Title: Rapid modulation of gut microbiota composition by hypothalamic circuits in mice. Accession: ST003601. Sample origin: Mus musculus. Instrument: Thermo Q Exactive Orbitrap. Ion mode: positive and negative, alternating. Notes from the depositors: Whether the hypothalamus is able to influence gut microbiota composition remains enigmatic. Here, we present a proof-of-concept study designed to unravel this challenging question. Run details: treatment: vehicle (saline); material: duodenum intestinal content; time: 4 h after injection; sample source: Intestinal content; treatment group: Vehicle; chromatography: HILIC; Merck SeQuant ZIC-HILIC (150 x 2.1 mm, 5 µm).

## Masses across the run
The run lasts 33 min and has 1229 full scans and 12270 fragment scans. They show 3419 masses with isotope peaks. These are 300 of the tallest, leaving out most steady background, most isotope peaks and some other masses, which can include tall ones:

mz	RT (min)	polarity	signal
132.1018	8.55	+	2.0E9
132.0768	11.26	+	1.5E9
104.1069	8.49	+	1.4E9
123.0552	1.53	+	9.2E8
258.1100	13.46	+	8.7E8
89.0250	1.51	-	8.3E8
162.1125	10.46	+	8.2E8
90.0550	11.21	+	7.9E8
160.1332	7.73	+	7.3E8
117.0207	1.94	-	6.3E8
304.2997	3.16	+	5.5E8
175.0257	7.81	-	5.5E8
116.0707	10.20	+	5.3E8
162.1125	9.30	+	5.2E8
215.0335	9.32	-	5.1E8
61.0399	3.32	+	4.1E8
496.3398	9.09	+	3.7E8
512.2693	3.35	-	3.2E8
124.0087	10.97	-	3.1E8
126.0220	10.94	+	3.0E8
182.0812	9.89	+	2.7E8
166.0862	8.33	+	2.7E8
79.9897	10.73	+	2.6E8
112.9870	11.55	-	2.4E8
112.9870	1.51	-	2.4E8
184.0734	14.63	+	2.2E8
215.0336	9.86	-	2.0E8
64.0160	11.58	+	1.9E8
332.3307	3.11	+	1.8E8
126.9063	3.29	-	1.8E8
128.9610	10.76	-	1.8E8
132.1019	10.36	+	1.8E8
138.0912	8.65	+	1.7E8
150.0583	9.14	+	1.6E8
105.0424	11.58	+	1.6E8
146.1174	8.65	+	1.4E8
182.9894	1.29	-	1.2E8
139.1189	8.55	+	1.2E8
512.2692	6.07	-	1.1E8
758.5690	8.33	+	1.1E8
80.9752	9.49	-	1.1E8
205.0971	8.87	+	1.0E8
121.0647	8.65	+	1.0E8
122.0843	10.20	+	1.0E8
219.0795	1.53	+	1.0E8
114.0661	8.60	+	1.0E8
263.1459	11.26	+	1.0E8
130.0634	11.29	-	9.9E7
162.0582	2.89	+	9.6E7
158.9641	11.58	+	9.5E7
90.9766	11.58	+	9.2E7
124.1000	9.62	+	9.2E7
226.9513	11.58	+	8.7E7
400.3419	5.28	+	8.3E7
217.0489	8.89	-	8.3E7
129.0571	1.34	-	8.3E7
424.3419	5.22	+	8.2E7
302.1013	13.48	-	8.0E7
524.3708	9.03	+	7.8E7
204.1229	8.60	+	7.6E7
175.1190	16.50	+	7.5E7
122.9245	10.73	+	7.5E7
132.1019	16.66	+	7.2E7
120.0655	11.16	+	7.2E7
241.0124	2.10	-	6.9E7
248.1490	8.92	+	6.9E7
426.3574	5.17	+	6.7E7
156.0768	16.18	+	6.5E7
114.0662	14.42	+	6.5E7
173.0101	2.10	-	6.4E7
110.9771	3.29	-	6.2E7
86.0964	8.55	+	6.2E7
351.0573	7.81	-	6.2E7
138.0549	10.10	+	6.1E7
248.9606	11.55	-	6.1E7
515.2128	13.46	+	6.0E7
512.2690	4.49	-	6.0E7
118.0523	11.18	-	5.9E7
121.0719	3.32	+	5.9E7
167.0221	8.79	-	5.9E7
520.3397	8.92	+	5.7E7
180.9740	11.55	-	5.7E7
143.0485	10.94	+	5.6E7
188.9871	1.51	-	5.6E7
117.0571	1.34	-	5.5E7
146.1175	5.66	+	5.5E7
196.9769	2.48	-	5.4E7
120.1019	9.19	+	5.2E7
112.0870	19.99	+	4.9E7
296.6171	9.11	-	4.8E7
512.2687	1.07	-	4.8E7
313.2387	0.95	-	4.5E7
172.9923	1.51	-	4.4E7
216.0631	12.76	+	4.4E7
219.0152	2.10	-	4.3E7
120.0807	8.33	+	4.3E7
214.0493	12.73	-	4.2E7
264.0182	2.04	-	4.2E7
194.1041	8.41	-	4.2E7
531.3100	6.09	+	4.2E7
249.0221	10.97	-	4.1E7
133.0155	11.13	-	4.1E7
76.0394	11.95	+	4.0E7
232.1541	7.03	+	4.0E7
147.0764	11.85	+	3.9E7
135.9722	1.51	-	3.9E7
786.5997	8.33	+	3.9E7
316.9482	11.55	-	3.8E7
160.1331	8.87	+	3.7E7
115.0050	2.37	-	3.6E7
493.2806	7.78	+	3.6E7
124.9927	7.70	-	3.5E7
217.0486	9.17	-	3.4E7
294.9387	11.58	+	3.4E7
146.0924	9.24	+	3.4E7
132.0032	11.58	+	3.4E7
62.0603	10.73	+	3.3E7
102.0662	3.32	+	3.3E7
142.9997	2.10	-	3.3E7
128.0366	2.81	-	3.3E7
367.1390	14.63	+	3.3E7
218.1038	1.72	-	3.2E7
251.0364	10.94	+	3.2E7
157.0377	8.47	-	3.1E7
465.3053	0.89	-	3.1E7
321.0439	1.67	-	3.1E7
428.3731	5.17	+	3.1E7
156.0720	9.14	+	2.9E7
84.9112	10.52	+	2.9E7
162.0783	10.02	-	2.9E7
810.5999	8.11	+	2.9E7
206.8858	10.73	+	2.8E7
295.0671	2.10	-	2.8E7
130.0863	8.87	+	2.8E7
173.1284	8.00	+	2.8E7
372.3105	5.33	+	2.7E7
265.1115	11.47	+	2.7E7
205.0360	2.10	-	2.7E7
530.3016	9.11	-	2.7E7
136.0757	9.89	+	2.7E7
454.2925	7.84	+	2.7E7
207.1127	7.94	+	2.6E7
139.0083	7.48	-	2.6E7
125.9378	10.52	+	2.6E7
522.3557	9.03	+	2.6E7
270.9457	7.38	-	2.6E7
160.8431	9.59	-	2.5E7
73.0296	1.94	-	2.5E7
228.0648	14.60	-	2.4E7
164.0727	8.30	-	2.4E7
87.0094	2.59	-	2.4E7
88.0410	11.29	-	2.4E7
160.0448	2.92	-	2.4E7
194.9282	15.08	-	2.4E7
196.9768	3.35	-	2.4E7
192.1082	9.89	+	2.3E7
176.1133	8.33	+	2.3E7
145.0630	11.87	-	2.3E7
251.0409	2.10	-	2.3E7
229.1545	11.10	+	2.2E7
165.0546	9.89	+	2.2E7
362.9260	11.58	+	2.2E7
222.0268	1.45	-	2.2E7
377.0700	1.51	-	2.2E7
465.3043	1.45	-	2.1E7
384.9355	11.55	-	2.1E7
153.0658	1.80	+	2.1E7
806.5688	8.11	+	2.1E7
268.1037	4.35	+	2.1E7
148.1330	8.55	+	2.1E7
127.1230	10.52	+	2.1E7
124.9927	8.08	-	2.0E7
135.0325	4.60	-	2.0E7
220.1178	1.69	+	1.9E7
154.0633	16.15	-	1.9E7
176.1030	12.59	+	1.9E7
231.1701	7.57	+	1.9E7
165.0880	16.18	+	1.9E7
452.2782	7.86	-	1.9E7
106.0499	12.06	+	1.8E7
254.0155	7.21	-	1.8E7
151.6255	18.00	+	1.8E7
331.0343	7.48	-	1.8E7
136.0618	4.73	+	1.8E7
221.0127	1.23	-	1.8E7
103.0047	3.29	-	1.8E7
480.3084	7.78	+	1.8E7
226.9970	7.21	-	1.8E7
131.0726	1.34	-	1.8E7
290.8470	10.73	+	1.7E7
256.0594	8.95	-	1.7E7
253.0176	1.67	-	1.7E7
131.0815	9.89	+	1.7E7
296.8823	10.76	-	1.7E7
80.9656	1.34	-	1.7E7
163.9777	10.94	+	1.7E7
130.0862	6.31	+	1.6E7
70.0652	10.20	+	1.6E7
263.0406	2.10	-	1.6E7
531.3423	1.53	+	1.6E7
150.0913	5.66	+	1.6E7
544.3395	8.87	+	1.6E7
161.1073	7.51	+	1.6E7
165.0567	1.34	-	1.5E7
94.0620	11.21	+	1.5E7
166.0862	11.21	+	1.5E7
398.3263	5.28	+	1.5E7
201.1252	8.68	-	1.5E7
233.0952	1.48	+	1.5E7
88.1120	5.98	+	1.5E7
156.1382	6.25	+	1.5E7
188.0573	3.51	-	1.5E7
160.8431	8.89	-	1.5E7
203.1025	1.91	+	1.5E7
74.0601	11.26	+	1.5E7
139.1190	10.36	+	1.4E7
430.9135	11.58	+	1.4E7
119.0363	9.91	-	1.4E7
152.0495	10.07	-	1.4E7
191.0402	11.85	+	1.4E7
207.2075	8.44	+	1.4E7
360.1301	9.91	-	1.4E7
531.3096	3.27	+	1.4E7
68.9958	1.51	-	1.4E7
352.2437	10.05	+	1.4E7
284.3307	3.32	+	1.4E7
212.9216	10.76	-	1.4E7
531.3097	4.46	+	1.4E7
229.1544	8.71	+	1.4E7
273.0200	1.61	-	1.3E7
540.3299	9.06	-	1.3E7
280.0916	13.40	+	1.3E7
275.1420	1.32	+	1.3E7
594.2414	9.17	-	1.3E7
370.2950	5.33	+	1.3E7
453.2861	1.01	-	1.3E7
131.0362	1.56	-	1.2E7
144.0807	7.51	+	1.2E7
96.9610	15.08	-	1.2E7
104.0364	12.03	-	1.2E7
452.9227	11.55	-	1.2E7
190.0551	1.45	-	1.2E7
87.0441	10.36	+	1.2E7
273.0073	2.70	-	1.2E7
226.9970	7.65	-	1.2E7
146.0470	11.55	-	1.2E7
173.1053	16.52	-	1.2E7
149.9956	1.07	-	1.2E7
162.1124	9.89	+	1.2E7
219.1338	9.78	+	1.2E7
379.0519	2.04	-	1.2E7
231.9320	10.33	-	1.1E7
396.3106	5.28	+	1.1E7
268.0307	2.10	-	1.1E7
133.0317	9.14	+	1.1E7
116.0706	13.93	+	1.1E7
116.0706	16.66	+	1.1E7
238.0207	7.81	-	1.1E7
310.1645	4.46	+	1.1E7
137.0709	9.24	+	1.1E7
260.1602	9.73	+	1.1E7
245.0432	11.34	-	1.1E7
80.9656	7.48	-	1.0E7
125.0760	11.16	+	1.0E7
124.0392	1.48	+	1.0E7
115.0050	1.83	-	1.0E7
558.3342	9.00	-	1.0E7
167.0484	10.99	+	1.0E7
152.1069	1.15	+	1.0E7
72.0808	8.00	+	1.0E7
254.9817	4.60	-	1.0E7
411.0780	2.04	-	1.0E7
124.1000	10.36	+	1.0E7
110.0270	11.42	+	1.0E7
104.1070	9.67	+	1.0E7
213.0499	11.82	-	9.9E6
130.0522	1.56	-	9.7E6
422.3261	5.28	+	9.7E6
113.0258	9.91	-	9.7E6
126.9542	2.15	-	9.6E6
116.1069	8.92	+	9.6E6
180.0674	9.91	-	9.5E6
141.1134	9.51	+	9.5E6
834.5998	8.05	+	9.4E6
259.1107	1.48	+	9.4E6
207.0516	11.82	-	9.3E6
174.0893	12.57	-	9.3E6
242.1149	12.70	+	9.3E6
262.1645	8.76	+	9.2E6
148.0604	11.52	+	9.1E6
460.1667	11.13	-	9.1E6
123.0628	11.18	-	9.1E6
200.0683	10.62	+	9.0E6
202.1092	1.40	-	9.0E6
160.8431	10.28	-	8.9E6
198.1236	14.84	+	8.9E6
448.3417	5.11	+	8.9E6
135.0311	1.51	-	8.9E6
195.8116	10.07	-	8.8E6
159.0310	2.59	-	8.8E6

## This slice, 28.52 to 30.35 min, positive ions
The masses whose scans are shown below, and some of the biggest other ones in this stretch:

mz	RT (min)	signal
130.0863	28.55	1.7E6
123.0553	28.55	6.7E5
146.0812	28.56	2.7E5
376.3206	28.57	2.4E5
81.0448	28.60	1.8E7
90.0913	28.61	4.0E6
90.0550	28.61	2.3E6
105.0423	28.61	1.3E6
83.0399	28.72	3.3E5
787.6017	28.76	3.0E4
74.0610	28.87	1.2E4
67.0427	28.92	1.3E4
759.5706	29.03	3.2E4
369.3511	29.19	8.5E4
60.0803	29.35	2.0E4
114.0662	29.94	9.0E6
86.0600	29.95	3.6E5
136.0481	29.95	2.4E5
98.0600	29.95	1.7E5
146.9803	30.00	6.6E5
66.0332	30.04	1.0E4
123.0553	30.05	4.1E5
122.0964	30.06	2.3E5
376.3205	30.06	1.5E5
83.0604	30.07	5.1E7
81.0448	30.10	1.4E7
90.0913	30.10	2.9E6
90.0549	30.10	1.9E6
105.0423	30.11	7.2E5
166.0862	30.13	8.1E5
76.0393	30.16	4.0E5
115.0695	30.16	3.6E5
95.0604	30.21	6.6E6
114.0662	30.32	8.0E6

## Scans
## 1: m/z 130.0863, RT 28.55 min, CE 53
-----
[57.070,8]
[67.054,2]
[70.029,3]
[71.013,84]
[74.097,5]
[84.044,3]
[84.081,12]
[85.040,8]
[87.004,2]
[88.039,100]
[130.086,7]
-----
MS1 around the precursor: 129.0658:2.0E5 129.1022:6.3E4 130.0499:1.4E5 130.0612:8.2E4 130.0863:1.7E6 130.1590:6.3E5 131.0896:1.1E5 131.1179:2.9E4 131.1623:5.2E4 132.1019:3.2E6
C6H12NO2+; most likely C6H11NO2 as [M+H]+. No structure assigned.
Chance of each structure for C6H11NO2 [M+H]+: CC(C)NC(=O)C=CO (in silico): 9%; 3-propoxyprop-2-enamide, CCCOC=CC(N)=O: 3%; 3-hydroxy-N-propylprop-2-enamide, CCCNC(=O)C=CO: 3%; none of these: 85%
Peaks: 130.086 C6H12NO2+ (precursor); 88.039 C3H6NO2+; 84.081 C5H10N+; 74.097 C4H12N+; 71.013 C3H3O2+; 57.070 C4H9+

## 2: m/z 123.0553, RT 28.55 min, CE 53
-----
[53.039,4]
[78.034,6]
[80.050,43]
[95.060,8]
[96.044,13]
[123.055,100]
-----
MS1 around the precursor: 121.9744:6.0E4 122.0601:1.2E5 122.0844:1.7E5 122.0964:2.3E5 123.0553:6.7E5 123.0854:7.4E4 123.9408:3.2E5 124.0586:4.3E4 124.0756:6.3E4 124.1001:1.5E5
[M+H]+ of C6H6N2O; best candidate, uncertain: Nicotinamide, NC(=O)c1cccnc1. Likely class: Pyridines and derivatives.
Chance of each structure for C6H6N2O [M+H]+: Nicotinamide, NC(=O)c1cccnc1: 63%; none of these: 37%
Peaks: 123.055 C6H7N2O+ (precursor); 96.044 C5H6NO+; 95.060 C5H7N2+; 80.050 C5H6N+; 78.034 C5H4N+; 53.039 C4H5+

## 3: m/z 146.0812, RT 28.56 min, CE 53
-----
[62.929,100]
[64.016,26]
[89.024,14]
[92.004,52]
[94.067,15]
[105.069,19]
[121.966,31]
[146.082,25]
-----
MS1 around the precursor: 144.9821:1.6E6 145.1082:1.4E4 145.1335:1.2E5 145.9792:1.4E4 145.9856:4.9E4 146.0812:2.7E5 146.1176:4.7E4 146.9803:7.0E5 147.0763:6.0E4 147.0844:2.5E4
Ion formula probably C6H12NO3+. A better scan would help confirm this. Much of the strong signal is not assigned to this ion.

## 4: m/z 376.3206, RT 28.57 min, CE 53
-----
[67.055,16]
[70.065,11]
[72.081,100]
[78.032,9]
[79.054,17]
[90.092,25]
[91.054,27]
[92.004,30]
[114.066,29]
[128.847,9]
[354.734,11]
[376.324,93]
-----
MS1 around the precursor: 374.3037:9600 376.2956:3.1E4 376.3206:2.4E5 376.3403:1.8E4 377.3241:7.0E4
By mass alone: 114.066 C4H8N3O+, 91.054 C7H7+, 90.092 C4H12NO+, 79.054 C6H7+, 72.081 C4H10N+, 70.065 C4H8N+, 67.055 C5H7+.

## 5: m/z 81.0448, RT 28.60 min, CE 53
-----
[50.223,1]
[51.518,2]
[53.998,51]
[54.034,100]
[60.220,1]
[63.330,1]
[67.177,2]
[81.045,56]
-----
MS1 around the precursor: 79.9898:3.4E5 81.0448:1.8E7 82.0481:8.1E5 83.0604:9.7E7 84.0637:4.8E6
C4H5N2+; most likely C4H4N2 as [M+H]+. No structure assigned.
Chance of each structure for C4H4N2 [M+H]+: Pyrimidine, c1cncnc1: 29%; Pyridazine, c1ccnnc1: 7%; Pyrazine, c1cnccn1: 7%; none of these: 57%
Peaks: 81.045 C4H5N2+ (precursor); 54.034 C3H4N+

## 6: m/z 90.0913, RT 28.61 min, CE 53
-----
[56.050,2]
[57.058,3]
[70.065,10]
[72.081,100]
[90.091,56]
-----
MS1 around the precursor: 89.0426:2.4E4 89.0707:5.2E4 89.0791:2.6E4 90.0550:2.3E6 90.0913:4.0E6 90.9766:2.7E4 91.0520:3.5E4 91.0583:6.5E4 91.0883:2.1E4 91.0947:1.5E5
[M+H]+ of C4H11NO, probably Dimethylethanolamine, CN(C)CCO. Likely class: Organonitrogen compounds.
Chance of each structure for C4H11NO [M+H]+: Dimethylethanolamine, CN(C)CCO: 77%; none of these: 23%
Peaks: 90.091 C4H12NO+ (precursor); 72.081 C4H10N+

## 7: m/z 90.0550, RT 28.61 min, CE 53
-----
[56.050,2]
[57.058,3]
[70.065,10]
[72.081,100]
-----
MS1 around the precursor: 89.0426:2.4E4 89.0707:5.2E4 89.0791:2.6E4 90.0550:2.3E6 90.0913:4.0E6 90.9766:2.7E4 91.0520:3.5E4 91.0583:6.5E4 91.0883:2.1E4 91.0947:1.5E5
Composition C3H8NO2+; not identified further. Much of the strong signal is not assigned to this ion. The spectrum may be mixed.

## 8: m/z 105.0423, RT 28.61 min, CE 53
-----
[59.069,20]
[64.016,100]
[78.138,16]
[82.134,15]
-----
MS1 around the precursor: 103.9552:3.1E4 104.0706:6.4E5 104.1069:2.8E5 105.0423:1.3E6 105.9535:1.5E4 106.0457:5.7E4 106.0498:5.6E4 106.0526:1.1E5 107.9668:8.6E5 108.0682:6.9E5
Ion formula probably C4H6N2Na+.
Peaks: 64.016 C2H3NNa+

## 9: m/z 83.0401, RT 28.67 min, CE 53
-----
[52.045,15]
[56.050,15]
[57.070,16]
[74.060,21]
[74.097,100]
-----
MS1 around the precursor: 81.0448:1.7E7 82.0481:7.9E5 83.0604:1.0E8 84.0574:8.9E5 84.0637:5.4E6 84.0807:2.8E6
No confident match or formula. The spectrum may be mixed.

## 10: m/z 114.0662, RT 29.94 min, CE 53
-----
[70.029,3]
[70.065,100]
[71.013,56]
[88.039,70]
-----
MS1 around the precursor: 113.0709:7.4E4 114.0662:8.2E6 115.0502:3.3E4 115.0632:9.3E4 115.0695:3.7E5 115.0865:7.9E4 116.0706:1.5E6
C4H8N3O+; most likely C4H7N3O as [M+H]+. No structure assigned. Much of the strong signal is not assigned to this ion.

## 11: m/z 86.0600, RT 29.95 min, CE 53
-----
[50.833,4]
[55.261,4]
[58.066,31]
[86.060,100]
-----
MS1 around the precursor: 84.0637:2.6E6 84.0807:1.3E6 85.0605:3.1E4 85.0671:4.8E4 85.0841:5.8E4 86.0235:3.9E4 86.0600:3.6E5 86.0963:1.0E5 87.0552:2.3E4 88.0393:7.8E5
Composition C4H8NO+; not identified further. A better scan would help confirm this.
Chance of each structure: 1,3-dimethylaziridin-2-one, CC1C(=O)N1C as [M+H]+: 13%; 3-ethylaziridin-2-one, CCC1NC1=O as [M+H]+: 4%; 1,1-dimethylaziridin-1-ium-2-one, C[N+]1(C)CC1=O as [M]+: 3%; none of these: 80%
Peaks: 86.060 C4H8NO+ (precursor); 58.066 C3H8N+

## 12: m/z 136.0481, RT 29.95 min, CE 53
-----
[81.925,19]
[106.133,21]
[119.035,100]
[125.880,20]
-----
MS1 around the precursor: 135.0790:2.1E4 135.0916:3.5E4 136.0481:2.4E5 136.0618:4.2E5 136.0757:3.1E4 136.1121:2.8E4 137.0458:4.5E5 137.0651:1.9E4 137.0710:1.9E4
Composition C4H7N3NaO+; not identified further. Another ion of the same compound would help confirm this. The spectrum may be mixed.

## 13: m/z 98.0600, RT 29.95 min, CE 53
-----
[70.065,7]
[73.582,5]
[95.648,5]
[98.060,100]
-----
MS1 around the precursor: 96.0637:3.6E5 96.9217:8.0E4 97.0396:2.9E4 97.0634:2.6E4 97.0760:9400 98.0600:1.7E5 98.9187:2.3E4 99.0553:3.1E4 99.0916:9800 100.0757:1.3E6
Composition C5H8NO+; not identified further. A better scan would help confirm this.

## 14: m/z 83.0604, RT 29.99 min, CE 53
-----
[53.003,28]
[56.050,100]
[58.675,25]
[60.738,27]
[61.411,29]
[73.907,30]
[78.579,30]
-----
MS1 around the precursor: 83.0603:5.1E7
C4H7N2+; most likely C4H6N2 as [M+H]+. No structure assigned. Much of the strong signal is not assigned to this ion.

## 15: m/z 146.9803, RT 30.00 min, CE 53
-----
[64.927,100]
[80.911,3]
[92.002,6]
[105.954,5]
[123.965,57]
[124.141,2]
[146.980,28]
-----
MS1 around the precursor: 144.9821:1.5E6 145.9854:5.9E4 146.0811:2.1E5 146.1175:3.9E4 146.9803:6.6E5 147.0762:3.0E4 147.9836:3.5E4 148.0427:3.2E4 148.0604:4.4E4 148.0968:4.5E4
Likely inorganic or metal-containing ion.

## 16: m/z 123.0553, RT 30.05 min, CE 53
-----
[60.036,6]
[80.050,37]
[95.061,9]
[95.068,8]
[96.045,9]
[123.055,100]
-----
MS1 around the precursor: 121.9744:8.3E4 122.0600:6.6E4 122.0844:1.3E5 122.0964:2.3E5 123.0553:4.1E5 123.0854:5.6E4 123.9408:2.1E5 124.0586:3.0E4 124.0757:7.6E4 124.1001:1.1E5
C6H7N2O+; most likely C6H6N2O as [M+H]+. No structure assigned.
Peaks: 123.055 C6H7N2O+ (precursor); 96.045 C5H6NO+; 95.061 C5H7N2+; 80.050 C5H6N+

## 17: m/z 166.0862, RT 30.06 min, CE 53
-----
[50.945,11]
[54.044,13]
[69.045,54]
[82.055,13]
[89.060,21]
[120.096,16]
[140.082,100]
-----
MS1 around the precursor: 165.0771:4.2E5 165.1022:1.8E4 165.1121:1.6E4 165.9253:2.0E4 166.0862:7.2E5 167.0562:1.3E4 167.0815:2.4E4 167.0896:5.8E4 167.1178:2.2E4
Ion formula probably C9H12NO2+.

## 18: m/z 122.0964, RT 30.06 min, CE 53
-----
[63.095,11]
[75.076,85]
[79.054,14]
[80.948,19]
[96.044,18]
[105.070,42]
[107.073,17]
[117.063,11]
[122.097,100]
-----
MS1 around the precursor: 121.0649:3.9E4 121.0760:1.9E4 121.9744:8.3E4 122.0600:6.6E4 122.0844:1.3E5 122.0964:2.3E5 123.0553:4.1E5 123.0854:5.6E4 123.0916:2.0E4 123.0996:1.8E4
C8H12N+; most likely C8H11N as [M+H]+. No structure assigned. The spectrum may be mixed.

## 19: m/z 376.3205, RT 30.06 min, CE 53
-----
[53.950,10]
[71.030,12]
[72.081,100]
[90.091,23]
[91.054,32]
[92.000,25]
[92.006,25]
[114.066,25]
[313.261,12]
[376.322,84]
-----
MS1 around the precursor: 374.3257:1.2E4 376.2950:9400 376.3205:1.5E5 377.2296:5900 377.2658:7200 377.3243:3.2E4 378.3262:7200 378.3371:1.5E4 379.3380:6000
C24H42NO2+; most likely C24H41NO2 as [M+H]+. No structure assigned. A better scan would help confirm this.
Chance of each structure for C24H41NO2 [M+H]+: CCCCCC=CCC=CCC=CCC=CCCCC(=O)OCCN(C)C: 44%; CCCCCCC#CC1CCCC1CC=CCCCC(=O)OCCN(C)C: 13%; N-(4-hydroxybutyl)icosa-5,8,11,14-tetraenamide, CCCCCC=CCC=CCC=CCC=CCCCC(=O)NCCCCO: 6%; none of these: 37%
Peaks: 376.322 C24H42NO2+ (precursor); 91.054 C7H7+; 90.091 C4H12NO+; 72.081 C4H10N+

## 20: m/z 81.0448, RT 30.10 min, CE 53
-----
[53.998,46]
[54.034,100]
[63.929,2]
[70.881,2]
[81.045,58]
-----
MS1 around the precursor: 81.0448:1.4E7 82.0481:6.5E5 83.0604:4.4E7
Ion formula probably C4H5N2+.
Chance of each structure for C4H4N2 [M+H]+: Pyrimidine, c1cncnc1: 33%; Pyrazine, c1cnccn1: 5%; none of these: 62%
Peaks: 81.045 C4H5N2+ (precursor); 54.034 C3H4N+

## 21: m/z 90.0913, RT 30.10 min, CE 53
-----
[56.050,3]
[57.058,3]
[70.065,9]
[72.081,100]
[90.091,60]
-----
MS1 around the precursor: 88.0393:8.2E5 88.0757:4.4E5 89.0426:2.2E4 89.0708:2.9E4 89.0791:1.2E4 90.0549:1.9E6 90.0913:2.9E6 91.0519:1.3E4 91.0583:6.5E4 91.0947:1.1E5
[M+H]+ of C4H11NO, probably Dimethylethanolamine, CN(C)CCO. Likely class: Organonitrogen compounds.
Chance of each structure for C4H11NO [M+H]+: Dimethylethanolamine, CN(C)CCO: 77%; none of these: 23%
Peaks: 90.091 C4H12NO+ (precursor); 72.081 C4H10N+

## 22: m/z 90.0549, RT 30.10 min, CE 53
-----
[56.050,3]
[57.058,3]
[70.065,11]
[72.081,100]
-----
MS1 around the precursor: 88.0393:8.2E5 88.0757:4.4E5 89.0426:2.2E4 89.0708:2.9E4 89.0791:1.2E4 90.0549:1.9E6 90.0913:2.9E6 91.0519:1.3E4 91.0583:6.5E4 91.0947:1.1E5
Composition C3H8NO2+; not identified further. Much of the strong signal is not assigned to this ion. The spectrum may be mixed.

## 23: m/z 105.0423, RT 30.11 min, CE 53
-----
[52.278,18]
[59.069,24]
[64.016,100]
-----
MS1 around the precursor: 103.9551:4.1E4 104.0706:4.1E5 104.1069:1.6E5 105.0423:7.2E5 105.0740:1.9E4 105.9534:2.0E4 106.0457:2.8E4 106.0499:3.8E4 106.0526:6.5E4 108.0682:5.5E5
Ion formula probably C4H6N2Na+.
Peaks: 64.016 C2H3NNa+

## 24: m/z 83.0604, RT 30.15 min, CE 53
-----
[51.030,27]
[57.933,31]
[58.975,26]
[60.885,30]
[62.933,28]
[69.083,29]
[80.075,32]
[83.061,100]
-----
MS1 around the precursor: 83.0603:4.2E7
Composition C4H7N2+; not identified further. A better scan would help confirm this. Much of the strong signal is not assigned to this ion.

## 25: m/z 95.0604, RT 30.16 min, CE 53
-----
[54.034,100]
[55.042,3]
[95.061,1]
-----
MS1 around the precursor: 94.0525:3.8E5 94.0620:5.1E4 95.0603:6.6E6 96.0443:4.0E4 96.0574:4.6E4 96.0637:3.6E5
Composition C5H7N2+; not identified further.
Peaks: 95.061 C5H7N2+ (precursor); 54.034 C3H4N+

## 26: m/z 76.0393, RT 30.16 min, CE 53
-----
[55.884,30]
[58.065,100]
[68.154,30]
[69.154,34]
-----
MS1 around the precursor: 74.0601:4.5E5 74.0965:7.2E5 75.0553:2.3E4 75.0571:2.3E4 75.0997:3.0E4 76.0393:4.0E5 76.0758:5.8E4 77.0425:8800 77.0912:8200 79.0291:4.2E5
Ion formula probably C2H6NO2+. A better scan would help confirm this. Much of the strong signal is not assigned to this ion.

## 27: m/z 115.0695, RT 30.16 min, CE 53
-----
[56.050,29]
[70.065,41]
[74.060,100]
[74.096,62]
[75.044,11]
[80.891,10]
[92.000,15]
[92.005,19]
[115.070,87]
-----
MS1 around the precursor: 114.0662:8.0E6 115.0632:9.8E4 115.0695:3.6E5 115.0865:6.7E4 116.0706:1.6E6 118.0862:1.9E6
Ion formula probably C4H8N3O+. The selected precursor is its M+1 isotope peak.

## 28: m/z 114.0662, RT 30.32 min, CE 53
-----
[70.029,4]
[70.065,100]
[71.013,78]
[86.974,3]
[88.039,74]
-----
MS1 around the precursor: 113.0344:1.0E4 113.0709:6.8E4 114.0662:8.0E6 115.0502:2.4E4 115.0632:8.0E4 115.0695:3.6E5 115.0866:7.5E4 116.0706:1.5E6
C4H8N3O+; most likely C4H7N3O as [M+H]+. No structure assigned. Much of the strong signal is not assigned to this ion.

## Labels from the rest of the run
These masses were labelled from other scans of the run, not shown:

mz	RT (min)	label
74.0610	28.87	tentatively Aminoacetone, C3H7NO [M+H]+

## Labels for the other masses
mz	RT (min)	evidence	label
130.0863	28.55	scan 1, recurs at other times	probably C6H11NO2 [M+H]+ (perhaps background, or a peak's tail)
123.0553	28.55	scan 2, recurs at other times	tentatively Nicotinamide, C6H6N2O [M+H]+ (perhaps background, or a peak's tail)
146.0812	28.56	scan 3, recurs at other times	tentatively C6H12NO3+ (the spectrum may be mixed) (perhaps background, or a peak's tail)
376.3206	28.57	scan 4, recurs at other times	no label (perhaps background, or a peak's tail)
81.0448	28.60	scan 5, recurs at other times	probably C4H4N2 [M+H]+ (perhaps background, or a peak's tail)
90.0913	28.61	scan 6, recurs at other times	likely Dimethylethanolamine, C4H11NO [M+H]+ (perhaps background, or a peak's tail)
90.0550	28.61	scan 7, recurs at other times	probably C3H8NO2+ (the spectrum may be mixed) (perhaps background, or a peak's tail)
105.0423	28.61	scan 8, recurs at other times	tentatively C4H6N2Na+ (perhaps background, or a peak's tail)
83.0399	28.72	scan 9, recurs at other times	no label (perhaps background, or a peak's tail)
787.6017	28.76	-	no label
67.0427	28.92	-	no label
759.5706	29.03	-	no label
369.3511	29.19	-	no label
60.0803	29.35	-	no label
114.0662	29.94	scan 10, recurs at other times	probably C4H7N3O [M+H]+ (the spectrum may be mixed) (perhaps background, or a peak's tail)
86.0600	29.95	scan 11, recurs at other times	probably C4H8NO+ (perhaps background, or a peak's tail)
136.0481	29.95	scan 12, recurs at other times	probably C4H7N3NaO+ (the spectrum may be mixed) (perhaps background, or a peak's tail)
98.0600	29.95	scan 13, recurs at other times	probably C5H8NO+ (perhaps background, or a peak's tail)
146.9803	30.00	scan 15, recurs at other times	probably an inorganic or metal-containing ion (perhaps background, or a peak's tail)
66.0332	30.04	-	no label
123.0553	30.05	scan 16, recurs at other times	probably C6H6N2O [M+H]+ (perhaps background, or a peak's tail)
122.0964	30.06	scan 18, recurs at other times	probably C8H11N [M+H]+ (the spectrum may be mixed) (perhaps background, or a peak's tail)
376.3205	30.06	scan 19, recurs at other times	probably C24H41NO2 [M+H]+ (perhaps background, or a peak's tail)
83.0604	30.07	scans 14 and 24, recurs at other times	probably C4H6N2 [M+H]+ (the spectrum may be mixed) (perhaps background, or a peak's tail)
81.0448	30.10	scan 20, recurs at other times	tentatively C4H5N2+ (perhaps background, or a peak's tail)
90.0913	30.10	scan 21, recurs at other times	likely Dimethylethanolamine, C4H11NO [M+H]+ (perhaps background, or a peak's tail)
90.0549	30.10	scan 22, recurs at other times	probably C3H8NO2+ (the spectrum may be mixed) (perhaps background, or a peak's tail)
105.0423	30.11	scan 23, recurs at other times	tentatively C4H6N2Na+ (perhaps background, or a peak's tail)
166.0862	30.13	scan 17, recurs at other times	tentatively C9H12NO2+ (perhaps background, or a peak's tail)
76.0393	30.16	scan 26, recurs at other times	tentatively C2H6NO2+ (the spectrum may be mixed) (perhaps background, or a peak's tail)
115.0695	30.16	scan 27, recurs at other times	perhaps an isotope peak of C4H8N3O+ (perhaps background, or a peak's tail)
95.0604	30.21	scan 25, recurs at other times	C5H7N2+ (perhaps background, or a peak's tail)
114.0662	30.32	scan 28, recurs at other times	probably C4H7N3O [M+H]+ (the spectrum may be mixed) (perhaps background, or a peak's tail)